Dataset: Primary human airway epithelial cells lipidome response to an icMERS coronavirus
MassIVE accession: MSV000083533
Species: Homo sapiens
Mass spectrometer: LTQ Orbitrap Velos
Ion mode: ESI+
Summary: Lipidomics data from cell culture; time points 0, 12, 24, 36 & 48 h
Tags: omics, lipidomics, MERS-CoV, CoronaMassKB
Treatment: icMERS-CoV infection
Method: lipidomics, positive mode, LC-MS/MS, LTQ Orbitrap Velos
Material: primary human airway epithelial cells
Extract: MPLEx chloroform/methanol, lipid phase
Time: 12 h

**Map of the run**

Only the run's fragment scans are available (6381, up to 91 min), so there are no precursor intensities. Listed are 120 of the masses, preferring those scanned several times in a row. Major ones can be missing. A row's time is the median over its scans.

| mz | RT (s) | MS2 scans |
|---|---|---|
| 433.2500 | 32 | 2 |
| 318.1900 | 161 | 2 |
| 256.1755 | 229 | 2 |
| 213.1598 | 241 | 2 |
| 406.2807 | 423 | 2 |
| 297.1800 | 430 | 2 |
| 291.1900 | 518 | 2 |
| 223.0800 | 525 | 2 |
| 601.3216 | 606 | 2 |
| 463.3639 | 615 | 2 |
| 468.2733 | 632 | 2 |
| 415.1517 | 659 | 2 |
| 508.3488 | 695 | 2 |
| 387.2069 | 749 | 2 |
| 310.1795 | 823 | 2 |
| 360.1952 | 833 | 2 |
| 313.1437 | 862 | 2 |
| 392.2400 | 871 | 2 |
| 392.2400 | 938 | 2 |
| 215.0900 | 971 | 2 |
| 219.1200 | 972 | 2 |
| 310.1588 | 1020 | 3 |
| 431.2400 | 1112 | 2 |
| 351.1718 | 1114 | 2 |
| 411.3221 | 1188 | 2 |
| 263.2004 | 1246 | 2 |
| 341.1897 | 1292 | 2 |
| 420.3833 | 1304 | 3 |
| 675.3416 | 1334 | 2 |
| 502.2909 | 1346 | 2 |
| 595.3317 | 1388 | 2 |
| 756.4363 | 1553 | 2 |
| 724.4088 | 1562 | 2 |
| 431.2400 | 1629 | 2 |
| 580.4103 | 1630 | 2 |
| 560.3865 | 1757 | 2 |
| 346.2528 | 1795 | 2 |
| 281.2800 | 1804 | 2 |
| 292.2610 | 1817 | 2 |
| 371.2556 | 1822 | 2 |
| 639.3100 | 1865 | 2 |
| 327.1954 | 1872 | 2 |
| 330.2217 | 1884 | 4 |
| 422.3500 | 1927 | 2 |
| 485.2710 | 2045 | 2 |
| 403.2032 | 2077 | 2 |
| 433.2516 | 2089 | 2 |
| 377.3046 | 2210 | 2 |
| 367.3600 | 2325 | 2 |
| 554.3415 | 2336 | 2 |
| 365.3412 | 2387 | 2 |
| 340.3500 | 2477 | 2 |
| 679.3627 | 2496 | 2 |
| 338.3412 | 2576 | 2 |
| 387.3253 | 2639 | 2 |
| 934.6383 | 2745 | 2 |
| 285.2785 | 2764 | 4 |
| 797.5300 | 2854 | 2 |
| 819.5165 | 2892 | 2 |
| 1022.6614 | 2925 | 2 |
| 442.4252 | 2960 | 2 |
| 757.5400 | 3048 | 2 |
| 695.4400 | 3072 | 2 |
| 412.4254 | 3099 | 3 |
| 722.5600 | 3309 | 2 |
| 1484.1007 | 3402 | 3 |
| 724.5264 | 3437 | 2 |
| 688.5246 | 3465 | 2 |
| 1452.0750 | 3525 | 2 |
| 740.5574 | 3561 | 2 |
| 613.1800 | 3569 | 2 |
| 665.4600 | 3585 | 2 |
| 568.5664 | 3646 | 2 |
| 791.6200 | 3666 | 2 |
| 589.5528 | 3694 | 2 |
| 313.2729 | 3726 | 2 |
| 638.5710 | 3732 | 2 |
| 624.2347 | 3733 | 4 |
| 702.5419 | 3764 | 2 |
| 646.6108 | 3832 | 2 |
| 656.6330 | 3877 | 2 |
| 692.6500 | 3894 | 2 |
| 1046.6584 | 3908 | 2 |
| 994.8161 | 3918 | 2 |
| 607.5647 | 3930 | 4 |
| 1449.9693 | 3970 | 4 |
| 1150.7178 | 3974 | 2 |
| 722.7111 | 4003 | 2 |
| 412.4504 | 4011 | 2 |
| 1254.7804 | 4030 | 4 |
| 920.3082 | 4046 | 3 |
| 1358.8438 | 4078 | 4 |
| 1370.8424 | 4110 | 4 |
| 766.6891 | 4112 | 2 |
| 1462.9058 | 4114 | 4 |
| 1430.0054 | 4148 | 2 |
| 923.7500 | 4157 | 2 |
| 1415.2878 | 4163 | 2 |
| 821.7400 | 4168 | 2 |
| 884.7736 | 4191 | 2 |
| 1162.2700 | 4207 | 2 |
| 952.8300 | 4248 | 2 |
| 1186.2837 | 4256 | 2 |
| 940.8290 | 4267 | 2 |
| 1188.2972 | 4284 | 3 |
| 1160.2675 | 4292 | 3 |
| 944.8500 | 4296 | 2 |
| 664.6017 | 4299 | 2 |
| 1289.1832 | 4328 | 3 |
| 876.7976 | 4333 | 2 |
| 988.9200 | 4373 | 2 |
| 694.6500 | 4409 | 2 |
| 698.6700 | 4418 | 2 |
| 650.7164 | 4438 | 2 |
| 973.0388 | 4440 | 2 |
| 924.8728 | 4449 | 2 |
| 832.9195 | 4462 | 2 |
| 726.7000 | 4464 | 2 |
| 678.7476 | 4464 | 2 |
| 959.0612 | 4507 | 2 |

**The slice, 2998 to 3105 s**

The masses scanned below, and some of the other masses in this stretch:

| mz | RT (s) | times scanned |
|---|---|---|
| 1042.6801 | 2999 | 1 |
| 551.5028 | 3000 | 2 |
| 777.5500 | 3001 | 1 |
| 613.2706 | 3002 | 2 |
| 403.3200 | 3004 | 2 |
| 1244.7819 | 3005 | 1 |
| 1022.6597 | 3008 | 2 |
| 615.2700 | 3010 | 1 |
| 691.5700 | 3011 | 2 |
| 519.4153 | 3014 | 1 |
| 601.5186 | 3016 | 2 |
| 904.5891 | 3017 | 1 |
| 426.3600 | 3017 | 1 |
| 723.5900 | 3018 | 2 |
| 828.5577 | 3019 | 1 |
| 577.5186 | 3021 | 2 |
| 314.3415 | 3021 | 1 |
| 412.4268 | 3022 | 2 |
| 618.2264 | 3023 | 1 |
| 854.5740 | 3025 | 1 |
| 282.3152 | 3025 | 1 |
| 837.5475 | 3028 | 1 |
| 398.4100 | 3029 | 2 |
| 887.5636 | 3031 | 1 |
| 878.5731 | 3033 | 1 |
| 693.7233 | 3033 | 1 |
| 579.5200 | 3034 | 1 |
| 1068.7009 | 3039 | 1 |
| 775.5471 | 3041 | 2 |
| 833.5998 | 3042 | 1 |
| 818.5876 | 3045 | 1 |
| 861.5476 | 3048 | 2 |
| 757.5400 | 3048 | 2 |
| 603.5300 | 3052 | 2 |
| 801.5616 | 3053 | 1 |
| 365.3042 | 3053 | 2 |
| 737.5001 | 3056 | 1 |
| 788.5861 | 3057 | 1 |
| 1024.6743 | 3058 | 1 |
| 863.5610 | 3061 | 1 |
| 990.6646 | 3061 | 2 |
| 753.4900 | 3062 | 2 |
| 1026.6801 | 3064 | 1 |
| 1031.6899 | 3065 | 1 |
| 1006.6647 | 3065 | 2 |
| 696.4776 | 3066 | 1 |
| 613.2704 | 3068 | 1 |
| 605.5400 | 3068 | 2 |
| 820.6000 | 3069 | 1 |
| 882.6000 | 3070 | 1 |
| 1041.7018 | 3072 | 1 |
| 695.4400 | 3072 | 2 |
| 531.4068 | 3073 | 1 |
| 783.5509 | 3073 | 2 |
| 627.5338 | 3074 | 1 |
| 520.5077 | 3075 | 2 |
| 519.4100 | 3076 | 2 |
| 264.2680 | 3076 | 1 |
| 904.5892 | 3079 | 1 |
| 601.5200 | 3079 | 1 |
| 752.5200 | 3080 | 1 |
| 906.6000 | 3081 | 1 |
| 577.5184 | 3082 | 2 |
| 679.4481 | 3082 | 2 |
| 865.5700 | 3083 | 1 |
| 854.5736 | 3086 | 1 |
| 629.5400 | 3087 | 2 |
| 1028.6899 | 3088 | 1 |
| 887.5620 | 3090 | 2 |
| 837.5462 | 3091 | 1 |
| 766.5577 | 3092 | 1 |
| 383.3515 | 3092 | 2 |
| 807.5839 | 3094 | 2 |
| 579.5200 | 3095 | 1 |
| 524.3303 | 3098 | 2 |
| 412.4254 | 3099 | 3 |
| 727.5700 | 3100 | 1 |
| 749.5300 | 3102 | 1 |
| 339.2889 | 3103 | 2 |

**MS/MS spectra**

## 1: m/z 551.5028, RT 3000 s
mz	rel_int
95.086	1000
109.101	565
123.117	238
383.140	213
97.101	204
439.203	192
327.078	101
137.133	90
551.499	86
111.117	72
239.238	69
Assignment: Composition C35H67O4+; not identified further. Confidence 1.00.
Peaks:
- 551.499 precursor
- 239.238 C16H31O+
- 137.133 C10H17+
- 123.117 C9H15+
- 111.117 C8H15+
- 109.101 C8H13+
- 97.101 C7H13+
- 95.086 C7H11+

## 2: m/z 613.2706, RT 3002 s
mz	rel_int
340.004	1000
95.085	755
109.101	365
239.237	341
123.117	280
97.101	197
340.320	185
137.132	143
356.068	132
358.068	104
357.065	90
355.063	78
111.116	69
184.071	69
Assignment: Fragments with one fitting formula: 137.132 C10H17+, 123.117 C9H15+, 111.116 C8H15+, 109.101 C8H13+, 97.101 C7H13+, 95.085 C7H11+.

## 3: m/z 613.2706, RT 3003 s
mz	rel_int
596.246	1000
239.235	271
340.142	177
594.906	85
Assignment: Formula candidates: C27H41N4O12+, score 0.31. Precursor loses NH3 to 596.246.

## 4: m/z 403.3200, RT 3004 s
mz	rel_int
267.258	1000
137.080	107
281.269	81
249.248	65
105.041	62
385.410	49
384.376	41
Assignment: Composition C26H43O3+; not identified further. This scan alone may not settle the call. Much of the strong signal is not assigned to this ion.

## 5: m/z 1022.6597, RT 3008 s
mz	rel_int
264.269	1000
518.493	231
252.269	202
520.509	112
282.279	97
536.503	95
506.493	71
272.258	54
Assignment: C52H96NO18+; most likely C52H95NO18 as [M+H]+. No structure assigned. Confidence 0.91.
Peaks:
- 518.493 C34H64NO2+
- 506.493 C33H64NO2+
- 282.279 C18H36NO+
- 272.258 C16H34NO2+
- 264.269 C18H34N+
- 252.269 C17H34N+

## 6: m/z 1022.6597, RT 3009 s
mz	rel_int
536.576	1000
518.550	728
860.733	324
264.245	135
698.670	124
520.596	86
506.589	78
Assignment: Ion formula probably C52H96NO18+. This scan alone may not settle the call. Much of the strong signal is not assigned to this ion.

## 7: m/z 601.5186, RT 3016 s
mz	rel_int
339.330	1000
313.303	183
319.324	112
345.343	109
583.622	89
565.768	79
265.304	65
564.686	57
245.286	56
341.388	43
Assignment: Ion formula probably C39H69O4+. This scan alone may not settle the call. Much of the strong signal is not assigned to this ion.

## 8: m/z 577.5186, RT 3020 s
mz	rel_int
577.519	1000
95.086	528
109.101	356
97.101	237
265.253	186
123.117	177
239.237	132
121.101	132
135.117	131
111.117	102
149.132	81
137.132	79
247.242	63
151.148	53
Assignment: Composition C37H69O4+; not identified further. Confidence 1.00.
Peaks:
- 577.519 precursor
- 265.253 C18H33O+
- 247.242 C18H31+
- 239.237 C16H31O+
- 151.148 C11H19+
- 149.132 C11H17+
- 137.132 C10H17+
- 135.117 C10H15+
- 123.117 C9H15+
- 121.101 C9H13+
- 111.117 C8H15+
- 109.101 C8H13+
- 97.101 C7H13+
- 95.086 C7H11+

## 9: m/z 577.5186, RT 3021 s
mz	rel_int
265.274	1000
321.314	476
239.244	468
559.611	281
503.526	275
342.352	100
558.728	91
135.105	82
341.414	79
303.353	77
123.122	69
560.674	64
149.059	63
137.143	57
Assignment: Ion formula probably C37H69O4+.

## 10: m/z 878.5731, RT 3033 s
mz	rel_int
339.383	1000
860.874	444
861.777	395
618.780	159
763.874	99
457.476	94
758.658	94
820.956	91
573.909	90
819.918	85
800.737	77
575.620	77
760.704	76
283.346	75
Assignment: Ion formula probably C45H85NO13P+.

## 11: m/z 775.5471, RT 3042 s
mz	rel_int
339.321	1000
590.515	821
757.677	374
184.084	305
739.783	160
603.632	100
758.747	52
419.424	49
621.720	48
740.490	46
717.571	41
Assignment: Ion formula probably C42H80O10P+. This scan alone may not settle the call.

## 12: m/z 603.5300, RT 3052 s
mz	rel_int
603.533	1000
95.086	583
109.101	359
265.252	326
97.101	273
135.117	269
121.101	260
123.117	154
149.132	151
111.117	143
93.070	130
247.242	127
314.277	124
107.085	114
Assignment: Formula candidates: C34H71N2O6+, score 0.53. Assuming C34H71N2O6+: fragments: 265.252 C18H33O+, 247.242 C18H31+, 149.132 C11H17+, 135.117 C10H15+, 123.117 C9H15+, 121.101 C9H13+, 111.117 C8H15+, 109.101 C8H13+, 107.085 C8H11+, 97.101 C7H13+, 95.086 C7H11+, 93.070 C7H9+.

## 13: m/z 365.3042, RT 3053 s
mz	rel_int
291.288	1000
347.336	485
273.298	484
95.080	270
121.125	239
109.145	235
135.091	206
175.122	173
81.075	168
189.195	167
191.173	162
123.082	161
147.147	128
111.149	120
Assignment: Composition C23H41O3+; not identified further. This scan alone may not settle the call. Much of the strong signal is not assigned to this ion.

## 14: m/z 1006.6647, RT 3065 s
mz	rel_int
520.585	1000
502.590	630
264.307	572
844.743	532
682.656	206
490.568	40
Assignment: Composition C52H96NO17+; not identified further. This scan alone may not settle the call. Much of the strong signal is not assigned to this ion.

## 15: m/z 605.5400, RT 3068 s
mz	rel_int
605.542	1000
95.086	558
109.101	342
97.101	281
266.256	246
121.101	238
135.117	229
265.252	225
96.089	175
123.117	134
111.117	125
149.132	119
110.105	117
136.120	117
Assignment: Fragments with one fitting formula: 149.132 C11H17+, 135.117 C10H15+, 123.117 C9H15+, 121.101 C9H13+, 111.117 C8H15+, 109.101 C8H13+, 97.101 C7H13+, 95.086 C7H11+.

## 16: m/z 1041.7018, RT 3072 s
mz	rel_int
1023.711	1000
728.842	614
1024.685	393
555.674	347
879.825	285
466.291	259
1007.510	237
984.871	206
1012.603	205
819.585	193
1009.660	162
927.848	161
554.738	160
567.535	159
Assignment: Ion formula probably C52H101N2O18+. This ion alone may not settle the call. Much of the strong signal is not assigned to this ion.

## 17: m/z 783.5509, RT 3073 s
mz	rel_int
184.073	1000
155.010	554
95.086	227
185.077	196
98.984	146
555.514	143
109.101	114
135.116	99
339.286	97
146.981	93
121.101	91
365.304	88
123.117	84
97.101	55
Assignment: Fragments with one fitting formula: 123.117 C9H15+, 121.101 C9H13+, 109.101 C8H13+, 97.101 C7H13+, 95.086 C7H11+.

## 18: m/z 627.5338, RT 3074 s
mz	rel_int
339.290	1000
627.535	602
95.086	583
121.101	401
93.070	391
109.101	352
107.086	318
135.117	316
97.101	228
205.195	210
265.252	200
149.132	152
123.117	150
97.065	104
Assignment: C41H71O4+; most likely C41H72O5 as [M+H-H2O]+. No structure assigned. Confidence 0.96.
Peaks:
- 627.535 precursor
- 339.290 C21H39O3+
- 265.252 C18H33O+
- 205.195 C15H25+
- 149.132 C11H17+
- 135.117 C10H15+
- 123.117 C9H15+
- 121.101 C9H13+
- 109.101 C8H13+
- 107.086 C8H11+
- 97.101 C7H13+
- 97.065 C6H9O+
- 95.086 C7H11+
- 93.070 C7H9+

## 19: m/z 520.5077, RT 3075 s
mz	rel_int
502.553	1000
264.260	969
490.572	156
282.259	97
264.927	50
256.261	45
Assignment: Composition C34H66NO2+; not identified further. This scan alone may not settle the call. Much of the strong signal is not assigned to this ion.

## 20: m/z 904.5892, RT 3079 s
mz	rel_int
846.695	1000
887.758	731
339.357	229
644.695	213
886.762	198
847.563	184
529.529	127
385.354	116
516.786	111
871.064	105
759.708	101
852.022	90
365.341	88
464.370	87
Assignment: Ion formula probably C47H87NO13P+. This scan alone may not settle the call. Much of the strong signal is not assigned to this ion.

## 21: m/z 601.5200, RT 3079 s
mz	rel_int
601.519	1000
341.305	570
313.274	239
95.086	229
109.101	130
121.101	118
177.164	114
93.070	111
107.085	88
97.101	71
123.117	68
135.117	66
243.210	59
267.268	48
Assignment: Ion formula probably C39H69O4+.
Peaks:
- 601.519 precursor
- 341.305 C21H41O3+
- 313.274 C19H37O3+
- 267.268 C18H35O+
- 243.210 C18H27+
- 177.164 C13H21+
- 135.117 C10H15+
- 123.117 C9H15+
- 121.101 C9H13+
- 109.101 C8H13+
- 107.085 C8H11+
- 97.101 C7H13+
- 95.086 C7H11+
- 93.070 C7H9+

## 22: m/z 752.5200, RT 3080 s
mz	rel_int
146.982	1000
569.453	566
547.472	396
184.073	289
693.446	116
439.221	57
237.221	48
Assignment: C40H76NNaO8P+; most likely C40H76NO8P as [M+Na]+. No structure assigned. Confidence 0.97.
Peaks:
- 693.446 C37H67NaO8P+ loss of C3H9N
- 439.221 C21H37NaO6P+
- 237.221 C16H29O+
- 146.982 C2H5NaO4P+

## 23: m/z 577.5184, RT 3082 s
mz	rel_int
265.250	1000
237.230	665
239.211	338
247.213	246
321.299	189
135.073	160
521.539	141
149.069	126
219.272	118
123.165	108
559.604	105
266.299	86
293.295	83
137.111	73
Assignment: Composition C37H69O4+; not identified further. This scan alone may not settle the call.

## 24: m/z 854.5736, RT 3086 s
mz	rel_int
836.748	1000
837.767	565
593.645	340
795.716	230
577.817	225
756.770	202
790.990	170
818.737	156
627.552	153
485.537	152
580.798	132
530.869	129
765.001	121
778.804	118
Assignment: Ion formula probably C43H85NO13P+. Much of the strong signal is not assigned to this ion.

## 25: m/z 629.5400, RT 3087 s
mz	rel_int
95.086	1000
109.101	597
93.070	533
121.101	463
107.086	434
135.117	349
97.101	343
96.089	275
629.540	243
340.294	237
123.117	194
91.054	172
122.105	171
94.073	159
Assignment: Formula candidates: C43H69N2O+, score 0.71. Assuming C43H69N2O+: assigned product ions: 135.117 C10H15+, 123.117 C9H15+, 121.101 C9H13+, 109.101 C8H13+, 107.086 C8H11+, 97.101 C7H13+, 95.086 C7H11+, 93.070 C7H9+, 91.054 C7H7+.

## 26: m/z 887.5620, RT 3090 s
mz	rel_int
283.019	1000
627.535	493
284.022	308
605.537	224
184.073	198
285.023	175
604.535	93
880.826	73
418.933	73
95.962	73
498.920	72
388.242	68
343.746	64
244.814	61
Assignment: Ion formula probably C47H84O13P+. This ion alone may not settle the call.

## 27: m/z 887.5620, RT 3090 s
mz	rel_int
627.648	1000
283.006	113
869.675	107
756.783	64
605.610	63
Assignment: Ion formula probably C47H84O13P+. This ion alone may not settle the call.

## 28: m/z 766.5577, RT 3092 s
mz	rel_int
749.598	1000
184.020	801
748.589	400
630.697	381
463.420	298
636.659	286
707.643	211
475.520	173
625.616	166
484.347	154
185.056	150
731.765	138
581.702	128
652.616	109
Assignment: Ion formula probably C40H81NO10P+.

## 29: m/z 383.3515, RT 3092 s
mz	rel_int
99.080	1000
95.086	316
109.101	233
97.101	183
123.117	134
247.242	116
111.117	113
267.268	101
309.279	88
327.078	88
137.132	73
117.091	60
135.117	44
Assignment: C24H47O3+; most likely C24H46O3 as [M+H]+. No structure assigned. Confidence 0.89.
Peaks:
- 309.279 C20H37O2+ loss of C4H10O
- 267.268 C18H35O+
- 137.132 C10H17+
- 135.117 C10H15+
- 123.117 C9H15+
- 117.091 C6H13O2+
- 111.117 C8H15+
- 109.101 C8H13+
- 99.080 C6H11O+
- 97.101 C7H13+
- 95.086 C7H11+

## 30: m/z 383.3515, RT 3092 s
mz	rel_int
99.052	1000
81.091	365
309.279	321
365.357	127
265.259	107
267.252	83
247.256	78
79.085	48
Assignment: Composition C24H47O3+; not identified further. This scan alone may not settle the call.

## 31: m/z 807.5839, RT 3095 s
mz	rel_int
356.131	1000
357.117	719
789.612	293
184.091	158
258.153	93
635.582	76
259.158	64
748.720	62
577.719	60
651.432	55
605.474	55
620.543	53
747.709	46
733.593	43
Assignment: Ion formula probably C42H84N2O10P+. This scan alone may not settle the call.

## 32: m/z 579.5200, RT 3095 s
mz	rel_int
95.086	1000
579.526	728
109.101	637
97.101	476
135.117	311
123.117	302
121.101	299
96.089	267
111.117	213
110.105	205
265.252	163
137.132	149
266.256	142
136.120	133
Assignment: Fragments with one fitting formula: 137.132 C10H17+, 135.117 C10H15+, 123.117 C9H15+, 121.101 C9H13+, 111.117 C8H15+, 109.101 C8H13+, 97.101 C7H13+, 95.086 C7H11+.

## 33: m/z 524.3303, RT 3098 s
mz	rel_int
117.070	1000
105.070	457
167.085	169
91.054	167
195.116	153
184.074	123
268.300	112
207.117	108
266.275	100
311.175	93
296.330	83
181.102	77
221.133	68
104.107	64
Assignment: Ion formula probably C39H42N+. Confidence 0.51.
Peaks:
- 221.133 C17H17+
- 207.117 C16H15+
- 195.116 C15H15+
- 181.102 C14H13+
- 167.085 C13H11+
- 117.070 C9H9+
- 105.070 C8H9+
- 91.054 C7H7+

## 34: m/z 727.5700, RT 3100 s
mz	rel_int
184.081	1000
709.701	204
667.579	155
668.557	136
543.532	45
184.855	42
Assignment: Formula candidates: C39H81N2NaO6P+, score 0.11.

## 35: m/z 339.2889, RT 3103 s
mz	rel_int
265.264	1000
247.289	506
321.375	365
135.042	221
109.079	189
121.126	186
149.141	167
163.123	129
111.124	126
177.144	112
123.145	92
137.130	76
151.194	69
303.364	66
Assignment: Composition C21H39O3+; not identified further. This scan alone may not settle the call. Much of the strong signal is not assigned to this ion.

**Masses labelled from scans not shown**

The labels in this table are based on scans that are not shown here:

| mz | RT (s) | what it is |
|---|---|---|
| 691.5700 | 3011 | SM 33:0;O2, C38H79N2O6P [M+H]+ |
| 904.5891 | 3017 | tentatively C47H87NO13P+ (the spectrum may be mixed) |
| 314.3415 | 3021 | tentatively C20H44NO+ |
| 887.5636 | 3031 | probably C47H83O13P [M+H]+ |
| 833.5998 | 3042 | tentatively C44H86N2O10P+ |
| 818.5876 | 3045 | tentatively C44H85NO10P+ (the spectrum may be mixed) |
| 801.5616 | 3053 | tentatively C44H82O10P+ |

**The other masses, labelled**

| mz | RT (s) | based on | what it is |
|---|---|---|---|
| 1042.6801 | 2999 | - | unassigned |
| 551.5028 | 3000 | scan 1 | C35H67O4+ |
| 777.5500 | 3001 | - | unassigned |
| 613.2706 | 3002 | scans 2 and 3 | unassigned |
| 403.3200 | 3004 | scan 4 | probably C26H43O3+ (the spectrum may be mixed) |
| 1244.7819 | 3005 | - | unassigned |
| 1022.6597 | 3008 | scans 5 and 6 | probably C52H95NO18 [M+H]+ |
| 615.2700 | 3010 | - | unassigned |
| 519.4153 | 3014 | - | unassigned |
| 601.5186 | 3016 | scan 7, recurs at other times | tentatively C39H69O4+ (the spectrum may be mixed) (perhaps background, or a peak's tail) |
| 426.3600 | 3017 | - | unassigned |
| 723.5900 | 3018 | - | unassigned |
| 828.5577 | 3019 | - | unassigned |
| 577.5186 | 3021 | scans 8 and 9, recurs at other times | C37H69O4+ (perhaps background, or a peak's tail) |
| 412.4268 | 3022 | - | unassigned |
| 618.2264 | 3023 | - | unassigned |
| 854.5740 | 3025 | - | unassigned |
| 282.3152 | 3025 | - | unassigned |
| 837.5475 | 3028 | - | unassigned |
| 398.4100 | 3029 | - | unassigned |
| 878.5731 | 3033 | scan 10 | tentatively C45H85NO13P+ |
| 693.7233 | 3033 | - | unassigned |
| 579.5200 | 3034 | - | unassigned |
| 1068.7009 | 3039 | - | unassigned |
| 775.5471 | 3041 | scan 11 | tentatively C42H80O10P+ |
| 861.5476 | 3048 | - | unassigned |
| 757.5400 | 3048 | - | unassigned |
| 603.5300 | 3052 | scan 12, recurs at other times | unassigned (perhaps background, or a peak's tail) |
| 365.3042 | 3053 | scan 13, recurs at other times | probably C23H41O3+ (the spectrum may be mixed) (perhaps background, or a peak's tail) |
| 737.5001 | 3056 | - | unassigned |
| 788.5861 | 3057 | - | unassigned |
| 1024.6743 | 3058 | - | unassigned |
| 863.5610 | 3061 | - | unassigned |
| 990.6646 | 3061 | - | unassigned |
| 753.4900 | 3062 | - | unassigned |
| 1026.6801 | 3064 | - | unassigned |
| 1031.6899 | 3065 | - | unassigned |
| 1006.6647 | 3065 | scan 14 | probably C52H96NO17+ (the spectrum may be mixed) |
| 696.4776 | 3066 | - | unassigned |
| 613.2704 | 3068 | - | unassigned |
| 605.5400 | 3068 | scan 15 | unassigned |
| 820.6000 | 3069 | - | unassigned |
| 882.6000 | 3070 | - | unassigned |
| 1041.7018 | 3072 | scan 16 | tentatively C52H101N2O18+ (the spectrum may be mixed) |
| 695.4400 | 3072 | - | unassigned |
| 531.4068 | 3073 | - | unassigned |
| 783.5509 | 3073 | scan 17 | unassigned |
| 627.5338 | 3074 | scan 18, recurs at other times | probably C41H72O5 [M+H-H2O]+ (perhaps background, or a peak's tail) |
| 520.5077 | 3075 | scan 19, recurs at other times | probably C34H66NO2+ (the spectrum may be mixed) (perhaps background, or a peak's tail) |
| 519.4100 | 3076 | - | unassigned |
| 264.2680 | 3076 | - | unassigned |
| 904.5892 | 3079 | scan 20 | tentatively C47H87NO13P+ (the spectrum may be mixed) |
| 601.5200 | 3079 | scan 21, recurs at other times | tentatively C39H69O4+ (perhaps background, or a peak's tail) |
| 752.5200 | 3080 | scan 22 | probably C40H76NO8P [M+Na]+ |
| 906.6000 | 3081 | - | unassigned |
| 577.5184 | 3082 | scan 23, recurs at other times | probably C37H69O4+ (perhaps background, or a peak's tail) |
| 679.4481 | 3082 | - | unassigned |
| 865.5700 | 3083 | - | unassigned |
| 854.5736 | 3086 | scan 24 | tentatively C43H85NO13P+ (the spectrum may be mixed) |
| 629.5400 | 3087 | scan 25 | unassigned |
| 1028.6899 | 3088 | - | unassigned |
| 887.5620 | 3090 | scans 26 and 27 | tentatively C47H84O13P+ |
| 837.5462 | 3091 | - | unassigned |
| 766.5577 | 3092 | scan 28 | tentatively C40H81NO10P+ |
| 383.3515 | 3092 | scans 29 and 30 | probably C24H46O3 [M+H]+ |
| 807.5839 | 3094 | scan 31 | tentatively C42H84N2O10P+ |
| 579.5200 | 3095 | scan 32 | unassigned |
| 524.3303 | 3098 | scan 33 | tentatively C39H42N+ |
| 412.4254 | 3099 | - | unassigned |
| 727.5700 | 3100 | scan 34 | unassigned |
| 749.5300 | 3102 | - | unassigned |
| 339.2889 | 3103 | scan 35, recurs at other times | probably C21H39O3+ (the spectrum may be mixed) (perhaps background, or a peak's tail) |